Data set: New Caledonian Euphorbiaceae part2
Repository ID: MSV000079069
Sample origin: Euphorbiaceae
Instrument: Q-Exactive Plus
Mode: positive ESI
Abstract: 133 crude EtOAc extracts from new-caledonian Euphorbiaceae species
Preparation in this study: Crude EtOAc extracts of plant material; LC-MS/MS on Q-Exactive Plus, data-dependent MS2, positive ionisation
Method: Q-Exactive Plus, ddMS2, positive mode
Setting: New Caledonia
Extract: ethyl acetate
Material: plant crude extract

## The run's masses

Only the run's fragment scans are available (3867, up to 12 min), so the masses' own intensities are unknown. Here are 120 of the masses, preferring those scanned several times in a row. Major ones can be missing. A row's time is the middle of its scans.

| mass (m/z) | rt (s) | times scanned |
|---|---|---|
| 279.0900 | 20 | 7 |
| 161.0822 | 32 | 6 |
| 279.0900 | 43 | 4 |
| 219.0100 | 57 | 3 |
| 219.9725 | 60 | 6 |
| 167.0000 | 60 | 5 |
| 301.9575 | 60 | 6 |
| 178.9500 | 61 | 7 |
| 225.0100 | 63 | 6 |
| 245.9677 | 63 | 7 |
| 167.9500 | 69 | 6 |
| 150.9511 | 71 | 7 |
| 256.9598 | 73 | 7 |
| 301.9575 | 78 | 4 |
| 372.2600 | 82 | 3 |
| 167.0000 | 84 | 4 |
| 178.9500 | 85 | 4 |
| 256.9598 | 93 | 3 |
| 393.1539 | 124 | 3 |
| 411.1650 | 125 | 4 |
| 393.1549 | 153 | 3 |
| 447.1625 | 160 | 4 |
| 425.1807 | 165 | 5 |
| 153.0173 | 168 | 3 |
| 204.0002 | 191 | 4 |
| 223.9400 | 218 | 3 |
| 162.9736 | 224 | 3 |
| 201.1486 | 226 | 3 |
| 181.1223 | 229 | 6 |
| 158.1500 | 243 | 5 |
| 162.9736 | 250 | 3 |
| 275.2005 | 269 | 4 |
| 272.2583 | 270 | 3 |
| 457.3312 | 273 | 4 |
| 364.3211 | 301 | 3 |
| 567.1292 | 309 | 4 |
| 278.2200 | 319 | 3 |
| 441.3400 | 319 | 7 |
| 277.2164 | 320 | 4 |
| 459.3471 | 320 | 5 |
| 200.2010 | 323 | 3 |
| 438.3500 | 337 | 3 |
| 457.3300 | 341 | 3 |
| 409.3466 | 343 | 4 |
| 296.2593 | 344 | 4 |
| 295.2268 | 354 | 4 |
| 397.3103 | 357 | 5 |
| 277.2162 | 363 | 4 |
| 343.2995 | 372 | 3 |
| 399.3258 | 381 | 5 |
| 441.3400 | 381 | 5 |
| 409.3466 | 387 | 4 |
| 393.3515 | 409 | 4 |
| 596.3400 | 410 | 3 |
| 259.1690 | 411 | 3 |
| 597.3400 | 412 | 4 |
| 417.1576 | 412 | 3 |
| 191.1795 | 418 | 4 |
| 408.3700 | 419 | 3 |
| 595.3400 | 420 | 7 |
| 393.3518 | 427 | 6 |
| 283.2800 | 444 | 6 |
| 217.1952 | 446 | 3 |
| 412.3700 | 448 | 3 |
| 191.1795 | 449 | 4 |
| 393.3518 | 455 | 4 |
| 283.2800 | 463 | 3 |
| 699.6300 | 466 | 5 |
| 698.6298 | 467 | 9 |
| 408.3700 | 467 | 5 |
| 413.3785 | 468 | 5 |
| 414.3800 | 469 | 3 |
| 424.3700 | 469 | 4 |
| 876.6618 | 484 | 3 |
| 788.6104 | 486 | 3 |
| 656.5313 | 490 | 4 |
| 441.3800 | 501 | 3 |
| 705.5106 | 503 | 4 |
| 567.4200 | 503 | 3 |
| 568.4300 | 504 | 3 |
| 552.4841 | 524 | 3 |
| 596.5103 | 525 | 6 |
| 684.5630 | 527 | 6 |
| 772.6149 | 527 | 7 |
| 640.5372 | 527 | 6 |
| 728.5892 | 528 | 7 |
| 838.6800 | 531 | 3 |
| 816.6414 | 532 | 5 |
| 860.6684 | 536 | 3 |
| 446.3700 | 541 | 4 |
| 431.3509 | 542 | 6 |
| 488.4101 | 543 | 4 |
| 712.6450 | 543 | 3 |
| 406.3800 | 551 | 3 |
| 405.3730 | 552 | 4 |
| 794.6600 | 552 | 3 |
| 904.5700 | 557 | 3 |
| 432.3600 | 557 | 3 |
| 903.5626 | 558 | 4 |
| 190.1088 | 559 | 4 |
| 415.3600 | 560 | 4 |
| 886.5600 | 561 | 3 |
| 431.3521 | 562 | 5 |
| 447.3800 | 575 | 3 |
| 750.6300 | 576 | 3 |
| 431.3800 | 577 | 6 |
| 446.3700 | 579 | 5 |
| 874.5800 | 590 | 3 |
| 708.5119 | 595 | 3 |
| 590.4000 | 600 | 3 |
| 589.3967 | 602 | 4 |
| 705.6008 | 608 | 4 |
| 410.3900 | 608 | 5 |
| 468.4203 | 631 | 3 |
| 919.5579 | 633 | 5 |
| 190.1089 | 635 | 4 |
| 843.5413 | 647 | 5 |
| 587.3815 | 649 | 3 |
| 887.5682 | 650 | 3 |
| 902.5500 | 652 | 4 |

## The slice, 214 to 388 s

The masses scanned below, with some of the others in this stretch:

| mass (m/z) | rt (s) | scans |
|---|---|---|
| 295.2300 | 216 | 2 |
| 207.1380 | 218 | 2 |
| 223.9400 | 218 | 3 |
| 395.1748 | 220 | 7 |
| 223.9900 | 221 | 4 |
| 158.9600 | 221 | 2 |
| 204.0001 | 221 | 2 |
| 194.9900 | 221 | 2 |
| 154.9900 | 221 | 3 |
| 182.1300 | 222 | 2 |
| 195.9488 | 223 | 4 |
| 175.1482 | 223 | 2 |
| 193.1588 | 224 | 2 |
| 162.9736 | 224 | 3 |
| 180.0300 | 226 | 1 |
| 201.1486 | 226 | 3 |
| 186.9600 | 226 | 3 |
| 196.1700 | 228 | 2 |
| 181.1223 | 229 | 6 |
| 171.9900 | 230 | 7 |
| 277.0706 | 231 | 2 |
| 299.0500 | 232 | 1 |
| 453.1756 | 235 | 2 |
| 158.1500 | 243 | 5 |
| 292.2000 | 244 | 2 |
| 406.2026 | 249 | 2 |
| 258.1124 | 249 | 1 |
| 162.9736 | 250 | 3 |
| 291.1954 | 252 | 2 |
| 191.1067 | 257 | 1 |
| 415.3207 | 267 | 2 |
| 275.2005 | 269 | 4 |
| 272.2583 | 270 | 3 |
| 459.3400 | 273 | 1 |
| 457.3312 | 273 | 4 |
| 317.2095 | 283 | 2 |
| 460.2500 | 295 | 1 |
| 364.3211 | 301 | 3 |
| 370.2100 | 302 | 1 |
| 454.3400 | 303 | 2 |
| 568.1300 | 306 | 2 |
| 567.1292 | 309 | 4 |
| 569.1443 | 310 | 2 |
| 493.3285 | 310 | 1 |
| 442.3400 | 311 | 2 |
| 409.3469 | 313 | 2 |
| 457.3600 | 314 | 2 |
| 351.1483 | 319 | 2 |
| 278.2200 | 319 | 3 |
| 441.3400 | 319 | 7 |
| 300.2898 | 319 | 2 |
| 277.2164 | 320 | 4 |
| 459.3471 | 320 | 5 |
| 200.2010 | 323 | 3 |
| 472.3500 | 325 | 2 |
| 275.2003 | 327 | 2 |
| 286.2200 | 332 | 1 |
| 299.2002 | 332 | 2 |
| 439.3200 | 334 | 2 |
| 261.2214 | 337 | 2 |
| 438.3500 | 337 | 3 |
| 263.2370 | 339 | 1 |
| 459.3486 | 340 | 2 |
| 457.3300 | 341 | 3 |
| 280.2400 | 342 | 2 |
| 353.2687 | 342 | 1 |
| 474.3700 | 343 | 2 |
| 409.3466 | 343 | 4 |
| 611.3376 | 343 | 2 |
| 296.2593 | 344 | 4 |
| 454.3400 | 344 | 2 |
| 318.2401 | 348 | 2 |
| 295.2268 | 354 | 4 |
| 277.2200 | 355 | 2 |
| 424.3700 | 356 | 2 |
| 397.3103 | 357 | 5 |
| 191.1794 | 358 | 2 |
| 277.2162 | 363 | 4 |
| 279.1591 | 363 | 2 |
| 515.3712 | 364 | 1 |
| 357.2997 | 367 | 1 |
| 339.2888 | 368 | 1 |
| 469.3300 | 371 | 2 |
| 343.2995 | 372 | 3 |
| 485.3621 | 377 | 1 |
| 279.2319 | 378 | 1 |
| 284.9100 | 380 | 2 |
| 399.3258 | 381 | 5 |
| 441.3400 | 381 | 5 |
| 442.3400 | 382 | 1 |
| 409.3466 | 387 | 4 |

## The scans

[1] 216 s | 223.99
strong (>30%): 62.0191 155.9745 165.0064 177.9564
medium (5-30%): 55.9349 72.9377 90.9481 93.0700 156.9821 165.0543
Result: Likely inorganic or metal-containing ion. A better scan would help confirm this.

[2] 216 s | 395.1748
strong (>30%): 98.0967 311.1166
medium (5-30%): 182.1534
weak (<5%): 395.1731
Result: Fragments with one fitting formula: 98.0967 C6H12N+.

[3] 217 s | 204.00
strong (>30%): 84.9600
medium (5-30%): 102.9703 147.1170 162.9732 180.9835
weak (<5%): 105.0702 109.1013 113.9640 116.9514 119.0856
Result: Likely inorganic or metal-containing ion.

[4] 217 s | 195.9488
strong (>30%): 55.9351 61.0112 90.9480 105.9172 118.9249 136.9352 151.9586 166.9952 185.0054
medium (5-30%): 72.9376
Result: Likely inorganic or metal-containing ion.

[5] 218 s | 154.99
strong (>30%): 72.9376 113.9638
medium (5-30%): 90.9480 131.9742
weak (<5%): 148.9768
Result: Likely inorganic or metal-containing ion.

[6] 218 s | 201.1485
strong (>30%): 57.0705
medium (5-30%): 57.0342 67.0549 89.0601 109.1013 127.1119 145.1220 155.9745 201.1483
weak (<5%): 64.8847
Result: Fragments with one fitting formula: 127.1119 C8H15O+, 109.1013 C8H13+, 89.0601 C4H9O2+, 57.0705 C4H9+.

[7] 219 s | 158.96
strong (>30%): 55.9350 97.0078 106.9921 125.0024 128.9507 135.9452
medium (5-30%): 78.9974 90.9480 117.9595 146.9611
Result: Likely inorganic or metal-containing ion.

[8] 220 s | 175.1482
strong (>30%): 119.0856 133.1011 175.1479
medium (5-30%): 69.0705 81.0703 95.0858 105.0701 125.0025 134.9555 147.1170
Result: Fragments with one fitting formula: 147.1170 C11H15+, 133.1011 C10H13+, 119.0856 C9H11+, 105.0701 C8H9+, 95.0858 C7H11+, 81.0703 C6H9+, 69.0705 C5H9+.

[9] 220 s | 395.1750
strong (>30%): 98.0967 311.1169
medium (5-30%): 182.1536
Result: Fragments with one fitting formula: 98.0967 C6H12N+.

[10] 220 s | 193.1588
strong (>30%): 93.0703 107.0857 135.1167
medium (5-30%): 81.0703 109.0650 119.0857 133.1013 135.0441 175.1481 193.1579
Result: Fragments with one fitting formula: 135.1167 C10H15+, 133.1013 C10H13+, 119.0857 C9H11+, 109.0650 C7H9O+, 107.0857 C8H11+, 93.0703 C7H9+, 81.0703 C6H9+.

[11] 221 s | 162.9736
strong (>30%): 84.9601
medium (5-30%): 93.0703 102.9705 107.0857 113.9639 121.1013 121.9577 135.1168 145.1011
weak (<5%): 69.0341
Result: Likely inorganic or metal-containing ion.

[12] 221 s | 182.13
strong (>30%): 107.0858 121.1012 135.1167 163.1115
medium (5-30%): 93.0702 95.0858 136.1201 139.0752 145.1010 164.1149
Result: Fragments with one fitting formula: 135.1167 C10H15+, 107.0858 C8H11+, 95.0858 C7H11+, 93.0702 C7H9+.

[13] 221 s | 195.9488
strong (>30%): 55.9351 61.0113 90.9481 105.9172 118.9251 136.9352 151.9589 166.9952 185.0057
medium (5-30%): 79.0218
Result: Likely inorganic or metal-containing ion.

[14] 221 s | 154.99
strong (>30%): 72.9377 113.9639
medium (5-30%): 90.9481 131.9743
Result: Likely inorganic or metal-containing ion.

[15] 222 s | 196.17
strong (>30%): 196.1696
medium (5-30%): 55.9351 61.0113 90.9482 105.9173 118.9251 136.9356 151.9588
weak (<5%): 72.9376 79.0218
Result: No annotation.

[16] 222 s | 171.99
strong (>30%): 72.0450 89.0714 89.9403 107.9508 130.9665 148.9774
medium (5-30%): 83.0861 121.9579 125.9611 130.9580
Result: Likely inorganic or metal-containing ion.

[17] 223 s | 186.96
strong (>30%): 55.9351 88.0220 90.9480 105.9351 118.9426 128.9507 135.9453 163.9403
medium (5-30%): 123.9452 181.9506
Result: Likely inorganic or metal-containing ion.

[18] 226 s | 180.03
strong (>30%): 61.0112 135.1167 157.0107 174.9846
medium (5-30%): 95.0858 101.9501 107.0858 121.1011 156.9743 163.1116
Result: Likely inorganic or metal-containing ion.

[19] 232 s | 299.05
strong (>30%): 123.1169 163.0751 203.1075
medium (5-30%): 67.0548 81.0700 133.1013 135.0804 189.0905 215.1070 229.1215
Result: Fragments with one fitting formula: 81.0700 C6H9+, 67.0548 C5H7+.

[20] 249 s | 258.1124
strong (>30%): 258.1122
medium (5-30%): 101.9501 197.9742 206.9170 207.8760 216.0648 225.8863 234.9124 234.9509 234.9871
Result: Not annotated.

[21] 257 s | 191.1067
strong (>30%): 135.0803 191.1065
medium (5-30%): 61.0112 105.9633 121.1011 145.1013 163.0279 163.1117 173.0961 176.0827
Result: Fragments with one fitting formula: 163.1117 C11H15O+, 145.1013 C11H13+, 135.0803 C9H11O+.

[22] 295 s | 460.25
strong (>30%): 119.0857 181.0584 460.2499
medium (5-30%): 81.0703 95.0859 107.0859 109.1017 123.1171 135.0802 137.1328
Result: Fragments with one fitting formula: 137.1328 C10H17+, 135.0802 C9H11O+, 123.1171 C9H15+, 119.0857 C9H11+, 109.1017 C8H13+, 107.0859 C8H11+, 95.0859 C7H11+, 81.0703 C6H9+.

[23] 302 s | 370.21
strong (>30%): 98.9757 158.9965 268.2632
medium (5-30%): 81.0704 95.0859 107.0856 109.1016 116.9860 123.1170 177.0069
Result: Fragments with one fitting formula: 123.1170 C9H15+, 109.1016 C8H13+, 107.0856 C8H11+, 95.0859 C7H11+, 81.0704 C6H9+.

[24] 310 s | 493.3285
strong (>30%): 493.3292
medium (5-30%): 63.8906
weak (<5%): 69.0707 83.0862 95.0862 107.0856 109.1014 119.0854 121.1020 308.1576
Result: Fragments with one fitting formula: 119.0854 C9H11+, 109.1014 C8H13+, 107.0856 C8H11+, 95.0862 C7H11+.

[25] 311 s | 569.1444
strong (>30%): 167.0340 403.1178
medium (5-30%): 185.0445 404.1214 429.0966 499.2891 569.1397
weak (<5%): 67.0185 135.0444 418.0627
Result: Unassigned.

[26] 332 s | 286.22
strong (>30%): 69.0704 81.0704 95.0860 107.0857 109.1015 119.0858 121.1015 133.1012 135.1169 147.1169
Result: Fragments with one fitting formula: 109.1015 C8H13+, 95.0860 C7H11+, 81.0704 C6H9+, 69.0704 C5H9+.

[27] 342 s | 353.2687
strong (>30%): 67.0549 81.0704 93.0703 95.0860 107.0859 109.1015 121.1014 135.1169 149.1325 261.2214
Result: C21H36O4, seen as [M+H]+: MG 18:3. Belongs to monoacylglycerol.
Peaks: 261.2214 = C18H29O+ (C3H8O3 lost) | 149.1325 = C11H17+ | 135.1169 = C10H15+ | 109.1015 = C8H13+ | 107.0859 = C8H11+ | 95.0860 = C7H11+ | 93.0703 = C7H9+ | 81.0704 = C6H9+ | 67.0549 = C5H7+

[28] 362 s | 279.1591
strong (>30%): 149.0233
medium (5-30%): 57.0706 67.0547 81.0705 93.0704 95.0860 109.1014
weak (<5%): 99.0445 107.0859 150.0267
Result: Level 3: C16H22O4 | [M+H]+ | Dibutyl phthalate or isomer | CCCCOC(=O)c1ccccc1C(=O)OCCCC. Compound class: Benzene and substituted derivatives.
Peaks: 149.0233 = C8H5O3+ (C8H18O lost) | 109.1014 = C8H13+ (C8H10O4 lost) | 95.0860 = C7H11+ (C9H12O4 lost) | 81.0705 = C6H9+ (C10H14O4 lost) | 67.0547 = C5H7+ | 57.0706 = C4H9+

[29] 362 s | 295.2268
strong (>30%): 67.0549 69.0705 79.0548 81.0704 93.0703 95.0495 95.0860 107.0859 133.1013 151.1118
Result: Lipid FA 18:3;O (C18H30O3, [M+H]+), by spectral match. Compound class: fatty acid.
Peaks: 151.1118 = C10H15O+ (C8H16O2 lost) | 133.1013 = C10H13+ (C8H18O3 lost) | 107.0859 = C8H11+ (C10H20O3 lost) | 95.0860 = C7H11+ | 95.0495 = C6H7O+ | 93.0703 = C7H9+ | 81.0704 = C6H9+ | 79.0548 = C6H7+ | 69.0705 = C5H9+ | 67.0549 = C5H7+

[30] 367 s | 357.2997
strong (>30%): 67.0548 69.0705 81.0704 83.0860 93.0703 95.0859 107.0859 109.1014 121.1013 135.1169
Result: Lipid MG 18:1 (C21H40O4, [M+H]+), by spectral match. The chain is known only by its carbons and double bonds.
Peaks: 135.1169 = C10H15+ | 109.1014 = C8H13+ | 107.0859 = C8H11+ | 95.0859 = C7H11+ | 93.0703 = C7H9+ | 83.0860 = C6H11+ | 81.0704 = C6H9+ | 69.0705 = C5H9+ | 67.0548 = C5H7+

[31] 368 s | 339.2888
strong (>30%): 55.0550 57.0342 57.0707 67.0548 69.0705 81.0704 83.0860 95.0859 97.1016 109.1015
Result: Elutes with scan 30, and the two masses fit one molecule, C21H40O4, as [M+H]+ there and [M+H-H2O]+ here. C21H40O4, seen as [M+H-H2O]+: MG 18:1. (monoacylglycerol).
Peaks: 109.1015 = C8H13+ | 97.1016 = C7H13+ | 95.0859 = C7H11+ | 83.0860 = C6H11+ | 81.0704 = C6H9+ | 69.0705 = C5H9+ | 67.0548 = C5H7+ | 57.0707 = C4H9+ | 57.0342 = C3H5O+ | 55.0550 = C4H7+

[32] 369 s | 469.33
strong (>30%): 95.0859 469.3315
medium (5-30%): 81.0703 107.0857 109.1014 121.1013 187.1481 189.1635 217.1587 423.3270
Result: Level 3: C30H44O4 | [M+H]+ | CC1(C(=O)O)CCC2(C)CCC3(C)C(=C2C1)CC(=O)C1C2(C)CCC(=O)C(C)(C)C2CCC13C or isomer.
Peaks: 469.3315 = C30H45O4+ precursor | 423.3270 = C29H43O2+ (CH2O2 lost) | 217.1587 = C15H21O+ | 189.1635 = C14H21+ | 187.1481 = C14H19+ | 109.1014 = C8H13+ | 107.0857 = C8H11+ | 95.0859 = C7H11+ | 81.0703 = C6H9+

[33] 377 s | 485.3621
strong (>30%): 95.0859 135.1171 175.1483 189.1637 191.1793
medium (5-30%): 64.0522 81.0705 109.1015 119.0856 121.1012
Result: Fragments with one fitting formula: 135.1171 C10H15+, 119.0856 C9H11+, 109.1015 C8H13+, 95.0859 C7H11+, 81.0705 C6H9+.

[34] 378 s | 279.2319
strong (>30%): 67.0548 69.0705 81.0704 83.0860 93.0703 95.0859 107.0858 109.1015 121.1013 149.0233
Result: FA 18:2;O, C18H32O3, [M+H-H2O]+ (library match). (fatty acid).
Peaks: 109.1015 = C8H13+ (C10H18O2 lost) | 107.0858 = C8H11+ (C10H20O2 lost) | 95.0859 = C7H11+ (C11H20O2 lost) | 93.0703 = C7H9+ (C11H22O2 lost) | 83.0860 = C6H11+ (C12H20O2 lost) | 81.0704 = C6H9+ (C12H22O2 lost) | 69.0705 = C5H9+ | 67.0548 = C5H7+

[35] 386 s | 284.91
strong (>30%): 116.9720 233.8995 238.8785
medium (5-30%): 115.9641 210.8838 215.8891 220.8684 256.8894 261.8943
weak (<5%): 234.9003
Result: Likely inorganic or metal-containing ion.

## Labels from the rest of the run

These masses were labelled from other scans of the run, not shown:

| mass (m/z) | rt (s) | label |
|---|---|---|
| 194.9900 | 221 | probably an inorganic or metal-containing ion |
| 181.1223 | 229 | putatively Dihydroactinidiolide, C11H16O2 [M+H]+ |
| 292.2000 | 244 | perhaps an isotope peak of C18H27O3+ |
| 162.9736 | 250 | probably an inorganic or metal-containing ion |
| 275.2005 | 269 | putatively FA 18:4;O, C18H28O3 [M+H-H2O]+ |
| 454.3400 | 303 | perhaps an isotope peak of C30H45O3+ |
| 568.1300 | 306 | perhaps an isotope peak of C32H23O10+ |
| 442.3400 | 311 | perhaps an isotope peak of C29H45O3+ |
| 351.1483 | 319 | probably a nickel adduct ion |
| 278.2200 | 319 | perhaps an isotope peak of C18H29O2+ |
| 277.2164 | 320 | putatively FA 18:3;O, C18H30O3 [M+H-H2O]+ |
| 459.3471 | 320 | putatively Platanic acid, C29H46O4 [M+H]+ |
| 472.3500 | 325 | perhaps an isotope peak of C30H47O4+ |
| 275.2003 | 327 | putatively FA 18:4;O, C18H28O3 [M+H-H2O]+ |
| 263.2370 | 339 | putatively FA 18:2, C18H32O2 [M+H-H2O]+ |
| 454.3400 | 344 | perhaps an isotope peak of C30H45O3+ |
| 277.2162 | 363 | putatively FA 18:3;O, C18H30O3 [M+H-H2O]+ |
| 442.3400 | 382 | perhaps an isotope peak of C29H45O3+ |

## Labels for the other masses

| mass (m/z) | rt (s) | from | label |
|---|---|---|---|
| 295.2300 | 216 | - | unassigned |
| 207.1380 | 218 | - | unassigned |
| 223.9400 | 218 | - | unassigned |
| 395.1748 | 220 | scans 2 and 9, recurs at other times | unassigned (perhaps background, or a peak's tail) |
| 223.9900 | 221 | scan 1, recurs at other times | probably an inorganic or metal-containing ion (perhaps background, or a peak's tail) |
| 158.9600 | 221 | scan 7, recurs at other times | probably an inorganic or metal-containing ion (perhaps background, or a peak's tail) |
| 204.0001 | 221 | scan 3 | probably an inorganic or metal-containing ion |
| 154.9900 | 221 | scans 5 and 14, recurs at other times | probably an inorganic or metal-containing ion (perhaps background, or a peak's tail) |
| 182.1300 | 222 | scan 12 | unassigned |
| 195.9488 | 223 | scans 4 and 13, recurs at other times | probably an inorganic or metal-containing ion (perhaps background, or a peak's tail) |
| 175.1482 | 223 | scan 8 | unassigned |
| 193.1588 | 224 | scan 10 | unassigned |
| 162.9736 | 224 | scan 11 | probably an inorganic or metal-containing ion |
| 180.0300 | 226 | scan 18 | probably an inorganic or metal-containing ion |
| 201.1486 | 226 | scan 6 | unassigned |
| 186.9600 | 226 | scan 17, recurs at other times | probably an inorganic or metal-containing ion (perhaps background, or a peak's tail) |
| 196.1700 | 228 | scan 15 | unassigned |
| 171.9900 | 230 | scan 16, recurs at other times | probably an inorganic or metal-containing ion (perhaps background, or a peak's tail) |
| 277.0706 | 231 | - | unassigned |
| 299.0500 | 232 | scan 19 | unassigned |
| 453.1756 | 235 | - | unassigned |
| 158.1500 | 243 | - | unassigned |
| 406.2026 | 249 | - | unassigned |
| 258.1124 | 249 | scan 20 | unassigned |
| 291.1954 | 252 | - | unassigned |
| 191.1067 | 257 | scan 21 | unassigned |
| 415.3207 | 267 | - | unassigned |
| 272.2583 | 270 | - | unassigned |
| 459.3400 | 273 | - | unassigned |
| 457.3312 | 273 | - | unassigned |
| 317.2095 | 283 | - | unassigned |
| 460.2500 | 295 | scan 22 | unassigned |
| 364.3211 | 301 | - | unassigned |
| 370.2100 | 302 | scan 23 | unassigned |
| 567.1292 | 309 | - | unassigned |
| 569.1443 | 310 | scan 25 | unassigned |
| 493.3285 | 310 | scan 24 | unassigned |
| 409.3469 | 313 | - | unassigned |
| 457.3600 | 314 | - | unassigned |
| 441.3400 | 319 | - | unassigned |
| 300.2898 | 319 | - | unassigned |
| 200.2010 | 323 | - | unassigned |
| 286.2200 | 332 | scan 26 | unassigned |
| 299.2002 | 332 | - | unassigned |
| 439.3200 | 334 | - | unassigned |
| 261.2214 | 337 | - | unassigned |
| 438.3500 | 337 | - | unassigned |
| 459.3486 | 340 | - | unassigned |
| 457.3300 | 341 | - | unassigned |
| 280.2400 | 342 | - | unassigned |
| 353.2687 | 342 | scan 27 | putatively MG 18:3, C21H36O4 [M+H]+ |
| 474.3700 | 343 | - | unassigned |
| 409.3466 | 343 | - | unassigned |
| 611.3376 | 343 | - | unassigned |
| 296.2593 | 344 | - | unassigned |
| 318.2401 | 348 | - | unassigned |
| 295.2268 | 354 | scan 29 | putatively FA 18:3;O, C18H30O3 [M+H]+ |
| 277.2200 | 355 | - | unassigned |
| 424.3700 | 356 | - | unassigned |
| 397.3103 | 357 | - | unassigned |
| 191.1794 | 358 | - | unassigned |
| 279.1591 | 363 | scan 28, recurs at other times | tentatively Dibutyl phthalate or an isomer, C16H22O4 [M+H]+, usually a lab contaminant (perhaps background, or a peak's tail) |
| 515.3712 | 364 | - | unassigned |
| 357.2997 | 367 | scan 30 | putatively MG 18:1, C21H40O4 [M+H]+ |
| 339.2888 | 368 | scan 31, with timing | probably [M+H-H2O]+ of the molecule that gives 357.2997 (putatively MG 18:1) |
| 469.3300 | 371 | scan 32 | tentatively CC1(C(=O)O)CCC2(C)CCC3(C)C(=C2C1)CC(=O)C1C2(C)CCC(=O)C(C)(C)C2CCC13C or an isomer, C30H44O4 [M+H]+ |
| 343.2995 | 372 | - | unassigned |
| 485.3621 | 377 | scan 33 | unassigned |
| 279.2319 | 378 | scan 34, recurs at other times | putatively FA 18:2;O, C18H32O3 [M+H-H2O]+ (perhaps background, or a peak's tail) |
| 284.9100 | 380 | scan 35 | probably an inorganic or metal-containing ion |
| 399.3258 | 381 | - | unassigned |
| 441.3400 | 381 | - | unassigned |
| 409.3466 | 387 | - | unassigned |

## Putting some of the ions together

- At 367 s, 2 masses probably come from one molecule, putatively MG 18:1 (C21H40O4): 357.2997 [M+H]+ and 339.2888 [M+H-H2O]+.